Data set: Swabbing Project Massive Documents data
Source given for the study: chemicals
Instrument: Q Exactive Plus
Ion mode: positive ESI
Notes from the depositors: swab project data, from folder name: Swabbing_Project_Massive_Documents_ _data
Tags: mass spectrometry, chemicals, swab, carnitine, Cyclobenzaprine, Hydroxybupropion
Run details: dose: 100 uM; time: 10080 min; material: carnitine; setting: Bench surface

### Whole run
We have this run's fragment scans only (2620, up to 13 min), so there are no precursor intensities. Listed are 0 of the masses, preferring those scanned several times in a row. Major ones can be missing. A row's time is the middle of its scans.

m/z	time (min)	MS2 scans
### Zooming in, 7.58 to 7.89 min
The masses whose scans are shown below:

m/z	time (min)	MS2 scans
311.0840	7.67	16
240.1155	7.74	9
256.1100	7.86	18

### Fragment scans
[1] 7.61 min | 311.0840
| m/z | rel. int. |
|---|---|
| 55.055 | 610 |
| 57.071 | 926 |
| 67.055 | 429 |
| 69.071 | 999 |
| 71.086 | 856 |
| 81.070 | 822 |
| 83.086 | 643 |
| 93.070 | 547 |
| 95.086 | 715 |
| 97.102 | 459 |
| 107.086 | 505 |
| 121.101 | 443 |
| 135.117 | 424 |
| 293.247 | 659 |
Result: Tentatively Sulfadimethoxine, COc1cc(NS(=O)(=O)c2ccc(N)cc2)nc(OC)n1 or a related isomer (C12H14N4O4S, [M+H]+). A better scan would help confirm this.
Ranked candidates for C12H14N4O4S [M+H]+: Sulfadimethoxine, COc1cc(NS(=O)(=O)c2ccc(N)cc2)nc(OC)n1: 10%; other: 90%
Assigned peaks: m/z 55.055 C4H7+; m/z 57.071 C4H9+; m/z 67.055 C5H7+; m/z 69.071 C5H9+; m/z 71.086 C5H11+; m/z 81.070 C6H9+; m/z 83.086 C6H11+; m/z 93.070 C7H9+; m/z 95.086 C7H11+; m/z 107.086 C8H11+; m/z 135.117 C10H15+

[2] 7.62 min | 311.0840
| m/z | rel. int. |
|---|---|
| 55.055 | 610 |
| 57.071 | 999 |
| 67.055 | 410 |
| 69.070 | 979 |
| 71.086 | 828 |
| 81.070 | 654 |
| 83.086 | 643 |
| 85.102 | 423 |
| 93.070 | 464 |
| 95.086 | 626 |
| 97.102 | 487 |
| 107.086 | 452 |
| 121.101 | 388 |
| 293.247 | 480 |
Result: Tentatively Sulfadimethoxine, COc1cc(NS(=O)(=O)c2ccc(N)cc2)nc(OC)n1 or a related isomer (C12H14N4O4S, [M+H]+). A better scan would help confirm this.
Ranked candidates for C12H14N4O4S [M+H]+: Sulfadimethoxine, COc1cc(NS(=O)(=O)c2ccc(N)cc2)nc(OC)n1: 10%; other: 90%
Assigned peaks: m/z 55.055 C4H7+; m/z 57.071 C4H9+; m/z 67.055 C5H7+; m/z 69.070 C5H9+; m/z 71.086 C5H11+; m/z 81.070 C6H9+; m/z 83.086 C6H11+; m/z 93.070 C7H9+; m/z 95.086 C7H11+; m/z 107.086 C8H11+

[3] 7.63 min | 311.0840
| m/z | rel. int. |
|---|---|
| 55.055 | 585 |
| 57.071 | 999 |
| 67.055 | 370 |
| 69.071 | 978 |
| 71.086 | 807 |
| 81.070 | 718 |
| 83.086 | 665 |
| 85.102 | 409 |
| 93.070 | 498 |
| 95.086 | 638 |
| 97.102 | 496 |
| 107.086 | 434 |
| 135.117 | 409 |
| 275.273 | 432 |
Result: Tentatively Sulfadimethoxine, COc1cc(NS(=O)(=O)c2ccc(N)cc2)nc(OC)n1 or a related isomer (C12H14N4O4S, [M+H]+). A better scan would help confirm this.
Assigned peaks: m/z 55.055 C4H7+; m/z 57.071 C4H9+; m/z 67.055 C5H7+; m/z 69.071 C5H9+; m/z 71.086 C5H11+; m/z 81.070 C6H9+; m/z 83.086 C6H11+; m/z 93.070 C7H9+; m/z 95.086 C7H11+; m/z 107.086 C8H11+; m/z 135.117 C10H15+

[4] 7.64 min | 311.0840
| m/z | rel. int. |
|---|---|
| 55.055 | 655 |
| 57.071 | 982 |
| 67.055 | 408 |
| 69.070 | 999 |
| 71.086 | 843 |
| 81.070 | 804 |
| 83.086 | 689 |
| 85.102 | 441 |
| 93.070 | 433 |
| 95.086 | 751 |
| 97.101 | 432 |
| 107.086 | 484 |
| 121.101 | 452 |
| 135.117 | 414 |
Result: Tentatively Sulfadimethoxine, COc1cc(NS(=O)(=O)c2ccc(N)cc2)nc(OC)n1 or a related isomer (C12H14N4O4S, [M+H]+). A better scan would help confirm this.
Assigned peaks: m/z 55.055 C4H7+; m/z 57.071 C4H9+; m/z 67.055 C5H7+; m/z 69.070 C5H9+; m/z 71.086 C5H11+; m/z 81.070 C6H9+; m/z 83.086 C6H11+; m/z 93.070 C7H9+; m/z 95.086 C7H11+; m/z 107.086 C8H11+; m/z 135.117 C10H15+

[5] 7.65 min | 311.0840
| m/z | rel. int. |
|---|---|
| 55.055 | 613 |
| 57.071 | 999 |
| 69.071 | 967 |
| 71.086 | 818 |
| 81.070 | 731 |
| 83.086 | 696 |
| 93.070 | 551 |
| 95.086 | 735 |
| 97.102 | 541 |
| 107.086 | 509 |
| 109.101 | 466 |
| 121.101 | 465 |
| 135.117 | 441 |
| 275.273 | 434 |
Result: Ion formula probably C12H15N4O4S+. A better scan would help confirm this.
Assigned peaks: m/z 55.055 C4H7+; m/z 57.071 C4H9+; m/z 69.071 C5H9+; m/z 71.086 C5H11+; m/z 81.070 C6H9+; m/z 83.086 C6H11+; m/z 93.070 C7H9+; m/z 95.086 C7H11+; m/z 107.086 C8H11+; m/z 109.101 C8H13+; m/z 135.117 C10H15+

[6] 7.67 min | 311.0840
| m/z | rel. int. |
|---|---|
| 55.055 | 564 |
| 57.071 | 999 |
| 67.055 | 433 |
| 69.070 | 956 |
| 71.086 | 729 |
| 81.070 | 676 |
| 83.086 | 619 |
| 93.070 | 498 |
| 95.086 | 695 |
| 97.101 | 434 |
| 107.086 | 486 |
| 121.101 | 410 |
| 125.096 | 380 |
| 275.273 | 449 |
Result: Low-mass fragments fit 107.086 C8H11+, 97.101 C7H13+, 95.086 C7H11+, 93.070 C7H9+, 83.086 C6H11+, 81.070 C6H9+, 71.086 C5H11+, 69.070 C5H9+, 67.055 C5H7+, 57.071 C4H9+, 55.055 C4H7+. Tentative formulas, best first: C18H16O3P+, score 0.43; C19H16ClO2+, score 0.39.

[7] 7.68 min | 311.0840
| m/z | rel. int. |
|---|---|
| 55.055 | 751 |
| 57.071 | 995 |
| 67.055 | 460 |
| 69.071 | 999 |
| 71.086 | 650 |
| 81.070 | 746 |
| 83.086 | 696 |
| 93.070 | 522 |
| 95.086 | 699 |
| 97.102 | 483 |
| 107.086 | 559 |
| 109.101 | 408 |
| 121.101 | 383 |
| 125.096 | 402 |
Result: Low-mass fragments fit 109.101 C8H13+, 107.086 C8H11+, 97.102 C7H13+, 95.086 C7H11+, 93.070 C7H9+, 83.086 C6H11+, 81.070 C6H9+, 71.086 C5H11+, 69.071 C5H9+, 67.055 C5H7+, 57.071 C4H9+, 55.055 C4H7+. Tentative formulas, best first: C19H16ClO2+, score 0.43; C18H16O3P+, score 0.41.

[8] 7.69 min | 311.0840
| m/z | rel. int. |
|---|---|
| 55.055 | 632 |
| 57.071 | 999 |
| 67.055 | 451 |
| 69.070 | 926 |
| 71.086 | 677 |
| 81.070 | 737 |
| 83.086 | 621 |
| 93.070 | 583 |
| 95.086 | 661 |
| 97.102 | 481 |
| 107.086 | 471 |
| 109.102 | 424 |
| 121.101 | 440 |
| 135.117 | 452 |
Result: Low-mass fragments fit 109.102 C8H13+, 107.086 C8H11+, 97.102 C7H13+, 95.086 C7H11+, 93.070 C7H9+, 83.086 C6H11+, 81.070 C6H9+, 71.086 C5H11+, 69.070 C5H9+, 67.055 C5H7+, 57.071 C4H9+, 55.055 C4H7+. Tentative formulas, best first: C18H16O3P+, score 0.49; C19H16ClO2+, score 0.40.

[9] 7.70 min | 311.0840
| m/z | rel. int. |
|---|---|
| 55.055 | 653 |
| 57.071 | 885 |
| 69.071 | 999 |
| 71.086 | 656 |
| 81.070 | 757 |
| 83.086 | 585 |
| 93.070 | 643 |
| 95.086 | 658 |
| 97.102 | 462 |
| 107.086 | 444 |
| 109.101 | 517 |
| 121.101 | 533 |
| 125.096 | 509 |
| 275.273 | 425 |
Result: Low-mass fragments fit 109.101 C8H13+, 107.086 C8H11+, 97.102 C7H13+, 95.086 C7H11+, 93.070 C7H9+, 83.086 C6H11+, 81.070 C6H9+, 71.086 C5H11+, 69.071 C5H9+, 57.071 C4H9+, 55.055 C4H7+. Tentative formulas, best first: C18H16O3P+, score 0.41; C19H16ClO2+, score 0.39.

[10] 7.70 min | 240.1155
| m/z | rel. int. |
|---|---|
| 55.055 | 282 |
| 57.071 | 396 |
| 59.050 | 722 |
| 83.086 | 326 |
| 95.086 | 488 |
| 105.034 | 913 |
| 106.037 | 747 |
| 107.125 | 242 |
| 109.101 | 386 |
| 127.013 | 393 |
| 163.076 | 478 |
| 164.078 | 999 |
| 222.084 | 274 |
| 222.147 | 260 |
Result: Ion formula probably C13H19ClNO+. A better scan would help confirm this.
Assigned peaks: m/z 55.055 C4H7+; m/z 57.071 C4H9+; m/z 59.050 C3H7O+; m/z 83.086 C6H11+; m/z 95.086 C7H11+; m/z 105.034 C7H5O+; m/z 109.101 C8H13+

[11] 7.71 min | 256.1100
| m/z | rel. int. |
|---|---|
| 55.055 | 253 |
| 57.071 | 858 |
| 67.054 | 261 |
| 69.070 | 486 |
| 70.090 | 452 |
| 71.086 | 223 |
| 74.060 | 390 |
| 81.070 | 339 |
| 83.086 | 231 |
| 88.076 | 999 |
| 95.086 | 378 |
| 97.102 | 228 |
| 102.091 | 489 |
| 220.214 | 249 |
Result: Ion formula probably C13H19ClNO2+. A better scan would help confirm this.
Assigned peaks: m/z 55.055 C4H7+; m/z 57.071 C4H9+; m/z 67.054 C5H7+; m/z 69.070 C5H9+; m/z 71.086 C5H11+; m/z 74.060 C3H8NO+; m/z 81.070 C6H9+; m/z 83.086 C6H11+; m/z 88.076 C4H10NO+; m/z 95.086 C7H11+; m/z 97.102 C7H13+; m/z 102.091 C5H12NO+

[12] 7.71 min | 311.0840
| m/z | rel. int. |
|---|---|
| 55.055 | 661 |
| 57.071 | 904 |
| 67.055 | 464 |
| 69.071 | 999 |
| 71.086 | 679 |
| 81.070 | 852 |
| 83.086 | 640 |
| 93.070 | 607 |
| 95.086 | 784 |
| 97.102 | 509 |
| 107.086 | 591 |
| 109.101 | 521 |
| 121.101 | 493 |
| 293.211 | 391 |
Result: Low-mass fragments fit 109.101 C8H13+, 107.086 C8H11+, 97.102 C7H13+, 95.086 C7H11+, 93.070 C7H9+, 83.086 C6H11+, 81.070 C6H9+, 71.086 C5H11+, 69.071 C5H9+, 67.055 C5H7+, 57.071 C4H9+, 55.055 C4H7+. Tentative formulas, best first: C19H16ClO2+, score 0.43; C18H16O3P+, score 0.42.

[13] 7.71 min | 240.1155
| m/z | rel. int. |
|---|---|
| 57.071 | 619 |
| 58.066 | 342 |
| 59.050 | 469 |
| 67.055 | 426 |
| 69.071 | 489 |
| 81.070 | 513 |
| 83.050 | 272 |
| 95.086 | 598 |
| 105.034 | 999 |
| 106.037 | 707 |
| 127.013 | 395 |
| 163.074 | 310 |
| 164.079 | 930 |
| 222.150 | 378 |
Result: Ion formula probably C13H19ClNO+. A better scan would help confirm this.
Assigned peaks: m/z 57.071 C4H9+; m/z 58.066 C3H8N+; m/z 59.050 C3H7O+; m/z 67.055 C5H7+; m/z 69.071 C5H9+; m/z 81.070 C6H9+; m/z 83.050 C5H7O+; m/z 95.086 C7H11+; m/z 105.034 C7H5O+

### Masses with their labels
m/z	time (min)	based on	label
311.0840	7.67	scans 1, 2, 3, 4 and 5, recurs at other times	tentatively Sulfadimethoxine or an isomer, C12H14N4O4S [M+H]+, often an added standard (perhaps background, or a peak's tail)
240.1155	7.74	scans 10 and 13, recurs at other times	tentatively C13H19ClNO+ (perhaps background, or a peak's tail)
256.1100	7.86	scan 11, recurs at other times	tentatively C13H19ClNO2+ (perhaps background, or a peak's tail)